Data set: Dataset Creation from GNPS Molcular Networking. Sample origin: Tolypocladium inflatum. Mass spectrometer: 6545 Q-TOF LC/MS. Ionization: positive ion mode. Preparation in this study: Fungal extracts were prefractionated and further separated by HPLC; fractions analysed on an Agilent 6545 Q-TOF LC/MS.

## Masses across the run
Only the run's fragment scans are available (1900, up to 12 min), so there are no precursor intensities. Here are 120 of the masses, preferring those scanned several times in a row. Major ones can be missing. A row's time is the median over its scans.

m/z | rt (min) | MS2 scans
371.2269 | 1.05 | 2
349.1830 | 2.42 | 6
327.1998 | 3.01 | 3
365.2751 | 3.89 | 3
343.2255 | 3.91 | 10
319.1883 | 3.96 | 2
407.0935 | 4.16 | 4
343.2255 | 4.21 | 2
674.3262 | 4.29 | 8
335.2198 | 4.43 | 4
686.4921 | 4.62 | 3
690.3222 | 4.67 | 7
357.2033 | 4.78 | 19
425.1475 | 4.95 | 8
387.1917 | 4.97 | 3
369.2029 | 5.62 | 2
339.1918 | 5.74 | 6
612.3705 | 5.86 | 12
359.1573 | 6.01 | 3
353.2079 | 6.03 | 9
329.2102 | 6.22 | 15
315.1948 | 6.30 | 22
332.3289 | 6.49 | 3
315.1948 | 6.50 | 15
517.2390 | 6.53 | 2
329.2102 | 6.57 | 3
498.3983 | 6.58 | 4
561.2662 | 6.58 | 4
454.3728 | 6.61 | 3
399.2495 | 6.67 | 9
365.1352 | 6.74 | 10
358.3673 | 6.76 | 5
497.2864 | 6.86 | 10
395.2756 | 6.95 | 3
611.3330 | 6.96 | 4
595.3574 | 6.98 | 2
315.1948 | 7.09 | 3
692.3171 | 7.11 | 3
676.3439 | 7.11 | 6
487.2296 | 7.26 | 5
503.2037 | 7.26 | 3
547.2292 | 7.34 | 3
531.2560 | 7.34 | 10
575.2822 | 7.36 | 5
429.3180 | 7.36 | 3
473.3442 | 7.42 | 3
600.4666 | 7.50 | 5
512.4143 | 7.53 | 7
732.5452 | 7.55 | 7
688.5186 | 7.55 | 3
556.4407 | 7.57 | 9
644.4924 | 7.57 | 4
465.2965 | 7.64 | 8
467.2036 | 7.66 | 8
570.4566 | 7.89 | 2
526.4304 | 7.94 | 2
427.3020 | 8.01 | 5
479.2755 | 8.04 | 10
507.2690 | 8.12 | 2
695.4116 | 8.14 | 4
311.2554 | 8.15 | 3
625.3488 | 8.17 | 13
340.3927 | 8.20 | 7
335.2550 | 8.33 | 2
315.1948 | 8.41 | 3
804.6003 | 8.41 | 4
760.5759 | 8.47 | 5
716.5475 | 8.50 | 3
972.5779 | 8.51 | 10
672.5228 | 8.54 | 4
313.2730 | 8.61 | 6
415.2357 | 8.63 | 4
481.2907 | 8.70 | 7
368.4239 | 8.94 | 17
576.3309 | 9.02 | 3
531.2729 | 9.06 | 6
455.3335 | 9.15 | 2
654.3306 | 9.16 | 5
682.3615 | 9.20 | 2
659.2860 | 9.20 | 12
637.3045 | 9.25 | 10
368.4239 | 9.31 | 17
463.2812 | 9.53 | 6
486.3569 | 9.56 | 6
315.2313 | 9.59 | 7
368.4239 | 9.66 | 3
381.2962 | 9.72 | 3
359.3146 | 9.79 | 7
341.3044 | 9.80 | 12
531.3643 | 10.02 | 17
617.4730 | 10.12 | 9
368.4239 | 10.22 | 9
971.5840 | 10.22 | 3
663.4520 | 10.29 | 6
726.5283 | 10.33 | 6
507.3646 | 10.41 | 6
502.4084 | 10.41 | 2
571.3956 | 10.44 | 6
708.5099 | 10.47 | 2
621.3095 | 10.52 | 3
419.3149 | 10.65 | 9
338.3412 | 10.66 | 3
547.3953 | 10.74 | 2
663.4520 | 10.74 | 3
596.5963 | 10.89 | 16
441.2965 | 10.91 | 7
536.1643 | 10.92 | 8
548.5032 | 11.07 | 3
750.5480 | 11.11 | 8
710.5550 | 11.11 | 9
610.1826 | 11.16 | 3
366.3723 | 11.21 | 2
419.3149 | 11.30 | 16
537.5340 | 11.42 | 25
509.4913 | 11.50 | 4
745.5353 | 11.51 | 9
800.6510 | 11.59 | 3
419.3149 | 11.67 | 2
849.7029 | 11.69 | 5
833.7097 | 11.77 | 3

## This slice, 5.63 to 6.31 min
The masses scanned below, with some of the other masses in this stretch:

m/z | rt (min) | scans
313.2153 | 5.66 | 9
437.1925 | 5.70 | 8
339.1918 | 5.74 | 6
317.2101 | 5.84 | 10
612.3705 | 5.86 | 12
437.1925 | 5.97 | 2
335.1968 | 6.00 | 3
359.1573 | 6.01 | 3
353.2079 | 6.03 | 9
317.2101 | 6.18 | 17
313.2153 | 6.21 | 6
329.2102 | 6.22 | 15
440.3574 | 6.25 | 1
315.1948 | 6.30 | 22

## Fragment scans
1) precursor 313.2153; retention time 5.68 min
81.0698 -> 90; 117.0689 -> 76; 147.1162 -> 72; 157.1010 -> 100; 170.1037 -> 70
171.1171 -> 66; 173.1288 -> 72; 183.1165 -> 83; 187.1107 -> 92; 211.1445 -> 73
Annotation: Ion formula C21H29O2+; adduct and structure open. Estimated probability 0.98.
Structure candidates for C21H28O2 [M+H]+, most likely first: dydrogesterone, CC(=O)C1CCC2C3C=CC4=CC(=O)CCC4(C)C3CCC12C: 0.11; not listed: 0.89
Peak assignments: 187.1107 C13H15O+; 183.1165 C14H15+; 171.1171 C13H15+; 157.1010 C12H13+; 147.1162 C11H15+; 117.0689 C9H9+; 81.0698 C6H9+

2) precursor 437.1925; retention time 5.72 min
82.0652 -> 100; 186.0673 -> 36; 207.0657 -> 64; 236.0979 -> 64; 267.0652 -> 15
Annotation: Ion formula probably C24H30NaO6+. A better scan would help confirm this. Much of the strong signal is not assigned to this ion.

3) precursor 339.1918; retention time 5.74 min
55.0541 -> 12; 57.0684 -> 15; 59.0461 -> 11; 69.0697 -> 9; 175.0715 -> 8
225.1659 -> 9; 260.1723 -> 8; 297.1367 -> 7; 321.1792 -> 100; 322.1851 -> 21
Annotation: Ion formula probably C20H28NaO3+. A better scan would help confirm this.

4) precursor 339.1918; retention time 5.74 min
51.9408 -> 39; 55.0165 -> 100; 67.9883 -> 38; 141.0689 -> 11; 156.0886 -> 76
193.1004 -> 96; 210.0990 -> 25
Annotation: Ion formula C20H28NaO3+; adduct and structure open. Another ion of the same compound would help confirm this.

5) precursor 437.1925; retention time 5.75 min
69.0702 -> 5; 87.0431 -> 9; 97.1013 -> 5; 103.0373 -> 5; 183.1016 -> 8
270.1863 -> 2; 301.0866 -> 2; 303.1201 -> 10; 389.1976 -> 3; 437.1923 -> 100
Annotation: Ion formula probably C24H30NaO6+. A better scan would help confirm this. Estimated probability 0.69.
Structure candidates for C24H30O6 [M+Na]+, most likely first: Eplerenone, COC(=O)C1CC2=CC(=O)CCC2(C)C23OC2CC2(C)C(CCC24CCC(=O)O4)C13: 0.28; not listed: 0.72
Peak assignments: 437.1923 C24H30NaO6+ (precursor); 389.1976 C22H29O6+ (C2HNa lost); 303.1201 C15H20NaO5+; 183.1016 C10H15O3+; 97.1013 C7H13+; 87.0431 C4H7O2+; 69.0702 C5H9+

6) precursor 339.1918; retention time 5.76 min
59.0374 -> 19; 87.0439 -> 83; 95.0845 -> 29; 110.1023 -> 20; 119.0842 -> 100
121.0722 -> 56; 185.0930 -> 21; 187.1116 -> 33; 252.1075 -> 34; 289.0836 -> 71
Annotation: Ion formula C20H28NaO3+; adduct and structure open. Another ion of the same compound would help confirm this.

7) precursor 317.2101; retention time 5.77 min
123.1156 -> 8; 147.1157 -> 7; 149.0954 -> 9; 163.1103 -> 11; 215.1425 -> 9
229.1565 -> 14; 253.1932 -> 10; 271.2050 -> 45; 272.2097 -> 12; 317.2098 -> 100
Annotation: Ion formula C20H29O3+; adduct and structure open. Estimated probability 1.00.
Structure candidates, most likely first: CC(C)C1(O)C=C2C(=O)CC3C(C)(C(=O)O)CCCC3(C)C2CC1 as [M+H-H2O]+: 0.21; 7-oxo-13-epi-pimara-8,15-dien-18-oic acid, C=CC1(C)CCC2=C(C1)C(=O)CC1C(C)(C(=O)O)CCCC21C as [M+H]+: 0.05; not listed: 0.74
Peak assignments: 317.2098 C20H29O3+ (precursor); 271.2050 C19H27O+ (CH2O2 lost); 253.1932 C19H25+ (CH2O2 + H2O lost); 215.1425 C15H19O+; 149.0954 C10H13O+; 147.1157 C11H15+; 123.1156 C9H15+

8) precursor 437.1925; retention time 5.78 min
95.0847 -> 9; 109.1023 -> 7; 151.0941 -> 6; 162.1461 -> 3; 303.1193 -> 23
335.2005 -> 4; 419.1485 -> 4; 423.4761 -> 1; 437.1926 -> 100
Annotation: Ion formula probably C24H30NaO6+. Estimated probability 0.65.
Structure candidates for C24H30O6 [M+Na]+, most likely first: Dimethyldibenzylidene sorbitol, Cc1ccc(C2OC3COC(c4ccc(C)c(C)c4)OC3C(C(O)CO)O2)cc1C: 0.11; not listed: 0.89
Peak assignments: 437.1926 C24H30NaO6+ (precursor); 335.2005 C23H27O2+; 303.1193 C15H20NaO5+; 95.0847 C7H11+

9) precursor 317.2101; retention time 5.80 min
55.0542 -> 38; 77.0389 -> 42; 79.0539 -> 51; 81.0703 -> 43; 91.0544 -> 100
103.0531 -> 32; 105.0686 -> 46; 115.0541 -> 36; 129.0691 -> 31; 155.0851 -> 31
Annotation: Likely formula C20H28O3 ([M+H]+, ion C20H29O3+). Estimated probability 0.90.
Peak assignments: 155.0851 C12H11+; 129.0691 C10H9+; 115.0541 C9H7+; 103.0531 C8H7+; 91.0544 C7H7+; 81.0703 C6H9+; 79.0539 C6H7+; 77.0389 C6H5+; 55.0542 C4H7+

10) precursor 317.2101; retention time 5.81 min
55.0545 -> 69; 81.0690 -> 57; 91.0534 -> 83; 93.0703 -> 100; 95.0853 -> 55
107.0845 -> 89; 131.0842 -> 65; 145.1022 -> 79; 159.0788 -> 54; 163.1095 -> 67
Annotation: Ion formula C20H29O3+; adduct and structure open. Estimated probability 0.99.
Peak assignments: 107.0845 C8H11+; 95.0853 C7H11+; 93.0703 C7H9+; 91.0534 C7H7+; 81.0690 C6H9+; 55.0545 C4H7+

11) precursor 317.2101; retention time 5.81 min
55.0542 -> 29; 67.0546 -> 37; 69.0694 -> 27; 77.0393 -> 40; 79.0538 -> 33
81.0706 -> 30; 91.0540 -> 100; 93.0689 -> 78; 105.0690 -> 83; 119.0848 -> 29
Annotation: Likely formula C20H28O3 ([M+H]+, ion C20H29O3+). Estimated probability 0.89.
Peak assignments: 119.0848 C9H11+; 105.0690 C8H9+; 93.0689 C7H9+; 91.0540 C7H7+; 81.0706 C6H9+; 79.0538 C6H7+; 77.0393 C6H5+; 69.0694 C5H9+; 67.0546 C5H7+; 55.0542 C4H7+

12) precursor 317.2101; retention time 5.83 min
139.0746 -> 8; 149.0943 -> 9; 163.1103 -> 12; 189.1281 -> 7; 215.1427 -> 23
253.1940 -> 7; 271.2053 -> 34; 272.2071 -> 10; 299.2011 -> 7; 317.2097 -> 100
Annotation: Ion formula C20H29O3+; adduct and structure open. Estimated probability 1.00.
Structure candidates, most likely first: CC(C)C1(O)C=C2C(=O)CC3C(C)(C(=O)O)CCCC3(C)C2CC1 as [M+H-H2O]+: 0.22; 7-oxo-13-epi-pimara-8,15-dien-18-oic acid, C=CC1(C)CCC2=C(C1)C(=O)CC1C(C)(C(=O)O)CCCC21C as [M+H]+: 0.04; not listed: 0.74
Peak assignments: 317.2097 C20H29O3+ (precursor); 299.2011 C20H27O2+ (H2O lost); 271.2053 C19H27O+ (CH2O2 lost); 253.1940 C19H25+ (CH2O2 + H2O lost); 215.1427 C15H19O+; 189.1281 C13H17O+; 139.0746 C8H11O2+

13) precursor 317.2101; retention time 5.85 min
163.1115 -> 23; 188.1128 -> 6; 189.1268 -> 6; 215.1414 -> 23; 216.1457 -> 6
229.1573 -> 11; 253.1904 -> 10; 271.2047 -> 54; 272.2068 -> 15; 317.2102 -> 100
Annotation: Ion formula C20H29O3+; adduct and structure open. Estimated probability 1.00.
Peak assignments: 317.2102 C20H29O3+ (precursor); 271.2047 C19H27O+ (CH2O2 lost); 229.1573 C16H21O+ (C4H8O2 lost); 189.1268 C13H17O+; 163.1115 C11H15O+

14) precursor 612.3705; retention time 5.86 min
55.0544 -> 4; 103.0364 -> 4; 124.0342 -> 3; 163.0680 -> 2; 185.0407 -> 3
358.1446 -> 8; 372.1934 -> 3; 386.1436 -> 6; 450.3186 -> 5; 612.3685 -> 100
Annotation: Precursor loses C6H10O5 to 450.3186. By mass alone: 55.0544 C4H7+. Formula: undetermined. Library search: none.

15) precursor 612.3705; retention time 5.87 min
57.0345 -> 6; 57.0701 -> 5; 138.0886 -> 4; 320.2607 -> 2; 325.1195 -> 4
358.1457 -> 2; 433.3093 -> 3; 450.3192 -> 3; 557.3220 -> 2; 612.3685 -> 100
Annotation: Precursor loses C6H10O5 to 450.3192. By mass alone: 57.0701 C4H9+. Formula: undetermined. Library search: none.

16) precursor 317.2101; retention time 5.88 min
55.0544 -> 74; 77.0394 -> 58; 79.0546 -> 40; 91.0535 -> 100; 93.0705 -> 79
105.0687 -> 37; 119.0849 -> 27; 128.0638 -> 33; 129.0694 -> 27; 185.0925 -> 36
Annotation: Likely formula C20H28O3 ([M+H]+, ion C20H29O3+). Estimated probability 0.81.
Structure candidates, most likely first: PGI2, CCCCCC(O)C=CC1C(O)CC2OC(=CCCCC(=O)O)CC21 as [M+H-2H2O]+: 0.07; 15-deoxy-PGJ2, CCCCCC=CC=C1C(=O)C=CC1CC=CCCCC(=O)O as [M+H]+: 0.03; not listed: 0.90
Peak assignments: 129.0694 C10H9+; 119.0849 C9H11+; 105.0687 C8H9+; 93.0705 C7H9+; 91.0535 C7H7+; 79.0546 C6H7+; 77.0394 C6H5+; 55.0544 C4H7+

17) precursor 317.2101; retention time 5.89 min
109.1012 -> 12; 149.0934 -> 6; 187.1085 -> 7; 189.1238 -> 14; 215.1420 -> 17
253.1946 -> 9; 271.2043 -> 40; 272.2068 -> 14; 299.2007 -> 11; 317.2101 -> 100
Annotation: Likely formula C20H28O3 ([M+H]+, ion C20H29O3+). Estimated probability 0.71.
Structure candidates for C20H30O4 [M+H-H2O]+, most likely first: CC(C)C1(O)C=C2C(=O)CC3C(C)(C(=O)O)CCCC3(C)C2CC1: 0.13; not listed: 0.87
Peak assignments: 317.2101 C20H29O3+ (precursor); 299.2007 C20H27O2+ (H2O lost); 271.2043 C19H27O+ (CH2O2 lost); 253.1946 C19H25+ (CH2O2 + H2O lost); 215.1420 C15H19O+; 109.1012 C8H13+

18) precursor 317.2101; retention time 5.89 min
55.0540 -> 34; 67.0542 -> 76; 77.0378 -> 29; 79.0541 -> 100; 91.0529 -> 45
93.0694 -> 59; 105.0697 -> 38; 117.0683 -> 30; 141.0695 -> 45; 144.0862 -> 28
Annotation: Ion formula C20H29O3+; adduct and structure open. Estimated probability 1.00.
Peak assignments: 141.0695 C11H9+; 105.0697 C8H9+; 93.0694 C7H9+; 79.0541 C6H7+; 77.0378 C6H5+; 67.0542 C5H7+; 55.0540 C4H7+

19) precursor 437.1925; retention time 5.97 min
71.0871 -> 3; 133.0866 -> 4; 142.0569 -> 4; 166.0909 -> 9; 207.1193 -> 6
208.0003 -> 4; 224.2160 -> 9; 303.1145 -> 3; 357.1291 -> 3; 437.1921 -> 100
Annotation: By mass alone: 133.0866 C6H13O3+. Formula: undetermined. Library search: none.

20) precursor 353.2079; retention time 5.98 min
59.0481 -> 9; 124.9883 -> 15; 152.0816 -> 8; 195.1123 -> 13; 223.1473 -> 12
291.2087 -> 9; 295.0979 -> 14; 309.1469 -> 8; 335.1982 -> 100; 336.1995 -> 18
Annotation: Precursor loses H2O to 335.1982. By mass alone: 59.0481 C3H7O+. Formula candidates: C21H30NaO3+ 0.09. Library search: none.

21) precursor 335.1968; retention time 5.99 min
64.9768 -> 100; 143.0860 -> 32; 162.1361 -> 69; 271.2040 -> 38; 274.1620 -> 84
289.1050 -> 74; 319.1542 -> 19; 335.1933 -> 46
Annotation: Ion formula C21H28NaO2+; adduct and structure open. Another ion of the same compound would help confirm this. Much of the strong signal is not assigned to this ion.

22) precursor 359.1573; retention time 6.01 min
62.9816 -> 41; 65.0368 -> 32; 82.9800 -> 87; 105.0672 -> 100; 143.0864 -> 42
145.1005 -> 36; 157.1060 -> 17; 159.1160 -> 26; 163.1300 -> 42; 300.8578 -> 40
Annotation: By mass alone: 159.1160 C12H15+, 145.1005 C11H13+. Formula: undetermined. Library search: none.

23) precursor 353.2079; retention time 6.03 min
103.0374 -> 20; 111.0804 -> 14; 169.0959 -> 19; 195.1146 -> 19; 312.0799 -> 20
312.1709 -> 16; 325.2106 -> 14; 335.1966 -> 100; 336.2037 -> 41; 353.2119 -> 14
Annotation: Precursor loses H2O to 335.1966. Formula candidates: C16H34O6P+ 0.70; C18H29N2O5+ 0.24. If right, neutral C16H33O6P, [M+H]+. Assuming C16H34O6P+: fragment formulas: 335.1966 C16H32O5P+, 195.1146 C8H20O3P+, 111.0804 C7H11O+. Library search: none.

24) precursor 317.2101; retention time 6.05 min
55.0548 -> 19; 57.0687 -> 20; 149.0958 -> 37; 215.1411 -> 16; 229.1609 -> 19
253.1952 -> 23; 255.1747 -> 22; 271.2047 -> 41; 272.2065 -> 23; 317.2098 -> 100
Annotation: Ion formula C20H29O3+; adduct and structure open.

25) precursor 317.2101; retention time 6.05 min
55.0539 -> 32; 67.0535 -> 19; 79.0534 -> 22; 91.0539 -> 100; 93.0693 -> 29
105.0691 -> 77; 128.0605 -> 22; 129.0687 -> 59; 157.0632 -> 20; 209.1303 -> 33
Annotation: Ion formula C20H29O3+; adduct and structure open. Estimated probability 1.00.
Peak assignments: 129.0687 C10H9+; 105.0691 C8H9+; 93.0693 C7H9+; 91.0539 C7H7+; 79.0534 C6H7+; 67.0535 C5H7+; 55.0539 C4H7+

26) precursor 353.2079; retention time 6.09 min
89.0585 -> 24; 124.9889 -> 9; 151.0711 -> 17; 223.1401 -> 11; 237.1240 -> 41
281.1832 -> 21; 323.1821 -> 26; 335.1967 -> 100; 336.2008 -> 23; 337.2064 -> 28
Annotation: Precursor loses H2O to 335.1967. Formula candidates: C18H29N2O5+ 0.27. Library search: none.

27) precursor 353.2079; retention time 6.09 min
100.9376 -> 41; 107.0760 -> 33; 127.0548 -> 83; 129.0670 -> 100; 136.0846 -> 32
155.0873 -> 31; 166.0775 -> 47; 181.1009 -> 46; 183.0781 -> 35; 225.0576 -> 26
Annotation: By mass alone: 127.0548 C10H7+. Formula: undetermined. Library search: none.

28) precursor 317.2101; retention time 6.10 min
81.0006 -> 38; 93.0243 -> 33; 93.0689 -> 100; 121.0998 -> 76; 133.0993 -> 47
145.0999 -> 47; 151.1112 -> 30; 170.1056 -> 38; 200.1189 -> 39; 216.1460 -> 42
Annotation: Ion formula probably C20H29O3+.

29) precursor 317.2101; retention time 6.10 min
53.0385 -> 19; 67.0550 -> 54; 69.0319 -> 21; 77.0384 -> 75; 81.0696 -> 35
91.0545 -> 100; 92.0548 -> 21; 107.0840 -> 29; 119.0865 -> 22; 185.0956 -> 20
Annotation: Ion formula C20H29O3+; adduct and structure open. Estimated probability 0.92.
Structure candidates for C20H32O5 [M+H-2H2O]+, most likely first: PGI2, CCCCCC(O)C=CC1C(O)CC2OC(=CCCCC(=O)O)CC21: 0.09; PGD2 (LMFA03010004), CCCCCC(O)C=CC1C(=O)CC(O)C1CC=CCCCC(=O)O: 0.03; Prostaglandin H2, CCCCCC(O)C=CC1C2CC(OO2)C1CC=CCCCC(=O)O: 0.03; not listed: 0.85
Peak assignments: 185.0956 C13H13O+; 91.0545 C7H7+; 81.0696 C6H9+; 77.0384 C6H5+; 67.0550 C5H7+; 53.0385 C4H5+

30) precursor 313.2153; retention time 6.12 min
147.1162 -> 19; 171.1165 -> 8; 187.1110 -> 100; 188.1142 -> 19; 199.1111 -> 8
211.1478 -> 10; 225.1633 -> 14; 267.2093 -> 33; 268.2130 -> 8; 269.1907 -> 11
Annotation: Likely formula C21H28O2 ([M+H]+, ion C21H29O2+). Estimated probability 0.83.
Peak assignments: 269.1907 C19H25O+ (C2H4O lost); 267.2093 C20H27+ (CH2O2 lost); 225.1633 C17H21+ (C4H8O2 lost); 211.1478 C16H19+; 199.1111 C14H15O+; 187.1110 C13H15O+; 171.1165 C13H15+; 147.1162 C11H15+

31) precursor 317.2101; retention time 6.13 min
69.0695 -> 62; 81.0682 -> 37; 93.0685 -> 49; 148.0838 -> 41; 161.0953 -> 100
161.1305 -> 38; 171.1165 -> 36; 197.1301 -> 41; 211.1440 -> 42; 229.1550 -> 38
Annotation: By mass alone: 171.1165 C13H15+, 69.0695 C5H9+. Formula: undetermined. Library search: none.

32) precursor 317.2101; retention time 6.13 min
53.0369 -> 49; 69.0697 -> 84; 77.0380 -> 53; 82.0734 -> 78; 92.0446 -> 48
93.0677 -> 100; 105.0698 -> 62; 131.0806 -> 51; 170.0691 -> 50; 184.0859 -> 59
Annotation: Ion formula probably C20H29O3+. Much of the strong signal is not assigned to this ion.

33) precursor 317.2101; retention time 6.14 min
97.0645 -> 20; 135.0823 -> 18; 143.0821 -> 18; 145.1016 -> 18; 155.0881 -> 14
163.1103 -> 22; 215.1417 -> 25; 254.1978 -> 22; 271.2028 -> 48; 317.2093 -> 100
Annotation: Likely formula C20H28O3 ([M+H]+, ion C20H29O3+).

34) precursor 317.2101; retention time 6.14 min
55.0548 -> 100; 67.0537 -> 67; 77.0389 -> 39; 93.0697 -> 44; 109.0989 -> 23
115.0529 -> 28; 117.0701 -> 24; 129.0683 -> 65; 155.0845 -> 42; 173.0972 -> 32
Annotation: Ion formula C20H29O3+; adduct and structure open. Estimated probability 0.98.
Structure candidates, most likely first: PGI2, CCCCCC(O)C=CC1C(O)CC2OC(=CCCCC(=O)O)CC21 as [M+H-2H2O]+: 0.09; 15-deoxy-PGJ2, CCCCCC=CC=C1C(=O)C=CC1CC=CCCCC(=O)O as [M+H]+: 0.04; 12-deoxy-J2-IsoP, CCCCCC=CCC=CC=C1C(=O)C=CC1CCCC(=O)O as [M+H]+: 0.03; not listed: 0.84
Peak assignments: 155.0845 C12H11+; 117.0701 C9H9+; 93.0697 C7H9+; 77.0389 C6H5+; 67.0537 C5H7+; 55.0548 C4H7+

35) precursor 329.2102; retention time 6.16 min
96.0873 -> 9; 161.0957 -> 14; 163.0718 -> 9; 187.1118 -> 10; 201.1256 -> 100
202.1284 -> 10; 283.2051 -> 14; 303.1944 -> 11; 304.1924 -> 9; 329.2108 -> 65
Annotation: Likely formula C21H28O3 ([M+H]+, ion C21H29O3+).

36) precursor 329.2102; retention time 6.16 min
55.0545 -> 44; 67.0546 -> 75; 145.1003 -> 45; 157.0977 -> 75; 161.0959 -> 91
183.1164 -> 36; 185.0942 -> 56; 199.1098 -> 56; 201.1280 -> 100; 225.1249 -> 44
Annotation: Ion formula C21H29O3+; adduct and structure open.

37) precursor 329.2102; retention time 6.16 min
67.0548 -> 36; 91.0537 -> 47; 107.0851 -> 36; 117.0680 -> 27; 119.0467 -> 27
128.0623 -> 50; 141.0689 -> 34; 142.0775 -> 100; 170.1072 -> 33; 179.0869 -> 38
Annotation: Likely formula C21H28O3 ([M+H]+, ion C21H29O3+). Estimated probability 0.73.
Peak assignments: 142.0775 C11H10+•; 141.0689 C11H9+; 128.0623 C10H8+•; 107.0851 C8H11+; 91.0537 C7H7+; 67.0548 C5H7+

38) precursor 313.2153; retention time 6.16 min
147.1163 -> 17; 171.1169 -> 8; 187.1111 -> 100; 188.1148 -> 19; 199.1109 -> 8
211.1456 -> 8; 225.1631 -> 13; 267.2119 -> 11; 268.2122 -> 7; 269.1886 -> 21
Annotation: Likely formula C21H28O2 ([M+H]+, ion C21H29O2+). Estimated probability 0.83.
Peak assignments: 269.1886 C19H25O+ (C2H4O lost); 267.2119 C20H27+ (CH2O2 lost); 225.1631 C17H21+ (C4H8O2 lost); 199.1109 C14H15O+; 187.1111 C13H15O+; 171.1169 C13H15+; 147.1163 C11H15+

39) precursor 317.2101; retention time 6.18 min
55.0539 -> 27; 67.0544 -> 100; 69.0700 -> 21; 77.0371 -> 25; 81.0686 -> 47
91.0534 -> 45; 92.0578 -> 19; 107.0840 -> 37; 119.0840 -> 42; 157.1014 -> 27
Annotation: Ion formula C20H29O3+; adduct and structure open. Estimated probability 0.99.
Peak assignments: 157.1014 C12H13+; 91.0534 C7H7+; 69.0700 C5H9+; 67.0544 C5H7+; 55.0539 C4H7+

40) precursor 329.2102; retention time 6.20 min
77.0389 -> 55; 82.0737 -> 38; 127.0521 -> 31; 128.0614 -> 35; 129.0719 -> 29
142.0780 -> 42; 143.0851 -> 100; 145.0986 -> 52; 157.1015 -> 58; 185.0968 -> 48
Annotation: Ion formula C21H29O3+; adduct and structure open. Estimated probability 0.98.
Structure candidates for C21H28O3 [M+H]+, most likely first: C#CC1(O)CCC2C3CC(O)C4=CC(=O)CCC4C3CCC21CC: 0.09; C#CC1(O)CCC2C3C(C)CC4=CC(=O)CCC4(O)C3CCC21C: 0.08; not listed: 0.83
Peak assignments: 185.0968 C13H13O+; 157.1015 C12H13+; 143.0851 C11H11+; 142.0780 C11H10+•; 128.0614 C10H8+•; 77.0389 C6H5+

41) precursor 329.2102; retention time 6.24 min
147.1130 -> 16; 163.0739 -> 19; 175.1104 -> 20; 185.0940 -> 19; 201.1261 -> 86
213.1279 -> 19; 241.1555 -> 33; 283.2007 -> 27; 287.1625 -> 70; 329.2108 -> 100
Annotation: Ion formula C21H29O3+; adduct and structure open. Estimated probability 0.92.
Peak assignments: 329.2108 C21H29O3+ (precursor); 287.1625 C18H23O3+ (C3H6 lost); 213.1279 C15H17O+; 201.1261 C14H17O+; 175.1104 C12H15O+

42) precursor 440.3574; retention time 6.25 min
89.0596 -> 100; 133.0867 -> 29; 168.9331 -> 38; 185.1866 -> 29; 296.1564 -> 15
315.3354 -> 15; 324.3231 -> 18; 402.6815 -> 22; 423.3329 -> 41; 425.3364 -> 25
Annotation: Ion formula probably C22H50NO7+. The call may need more than this one scan. Estimated probability 0.68.
Structure candidates for C22H46O7 [M+NH4]+, most likely first: CCCCCCCCCCOCCOCCOCCOCCOCCOCCO: 0.30; CC(C)CCCCCCCOCCOCCOCCOCCOCCOCCO: 0.03; not listed: 0.67
Peak assignments: 423.3329 C22H47O7+ (NH3 lost); 133.0867 C6H13O3+; 89.0596 C4H9O2+

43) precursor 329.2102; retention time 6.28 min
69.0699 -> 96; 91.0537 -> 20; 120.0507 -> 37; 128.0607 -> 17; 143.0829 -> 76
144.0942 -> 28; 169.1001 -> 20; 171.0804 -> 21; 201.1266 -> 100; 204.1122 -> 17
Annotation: Ion formula C21H29O3+; adduct and structure open. Estimated probability 0.91.
Structure candidates for C21H28O3 [M+H]+, most likely first: Cc1c(C(C)C)ccc2c1C(=O)CC1C(C)(C(=O)O)CCCC21C: 0.14; not listed: 0.86
Peak assignments: 201.1266 C14H17O+; 171.0804 C12H11O+; 169.1001 C13H13+; 91.0537 C7H7+; 69.0699 C5H9+

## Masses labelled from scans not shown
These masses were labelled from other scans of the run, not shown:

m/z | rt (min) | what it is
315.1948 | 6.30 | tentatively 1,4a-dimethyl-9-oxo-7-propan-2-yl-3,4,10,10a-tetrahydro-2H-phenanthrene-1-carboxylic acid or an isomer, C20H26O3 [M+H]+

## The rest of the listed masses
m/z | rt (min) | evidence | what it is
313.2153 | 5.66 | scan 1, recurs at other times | C21H29O2+ (perhaps background, or a peak's tail)
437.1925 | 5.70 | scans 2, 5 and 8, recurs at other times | tentatively C24H30NaO6+ (the spectrum may be mixed) (perhaps background, or a peak's tail)
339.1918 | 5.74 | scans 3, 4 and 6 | tentatively C20H28NaO3+
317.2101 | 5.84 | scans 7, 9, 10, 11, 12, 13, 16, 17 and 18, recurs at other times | probably C20H28O3 [M+H]+ (perhaps background, or a peak's tail)
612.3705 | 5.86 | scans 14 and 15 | unassigned
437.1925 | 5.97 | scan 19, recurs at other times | unassigned (perhaps background, or a peak's tail)
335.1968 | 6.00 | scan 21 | probably C21H28NaO2+ (the spectrum may be mixed)
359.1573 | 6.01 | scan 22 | unassigned
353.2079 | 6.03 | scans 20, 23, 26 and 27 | unassigned
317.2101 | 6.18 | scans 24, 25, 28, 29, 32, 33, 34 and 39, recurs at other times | probably C20H28O3 [M+H]+ (perhaps background, or a peak's tail)
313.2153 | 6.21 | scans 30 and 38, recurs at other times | probably C21H28O2 [M+H]+ (perhaps background, or a peak's tail)
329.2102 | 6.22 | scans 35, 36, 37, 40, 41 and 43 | probably C21H28O3 [M+H]+
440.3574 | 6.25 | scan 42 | tentatively C22H50NO7+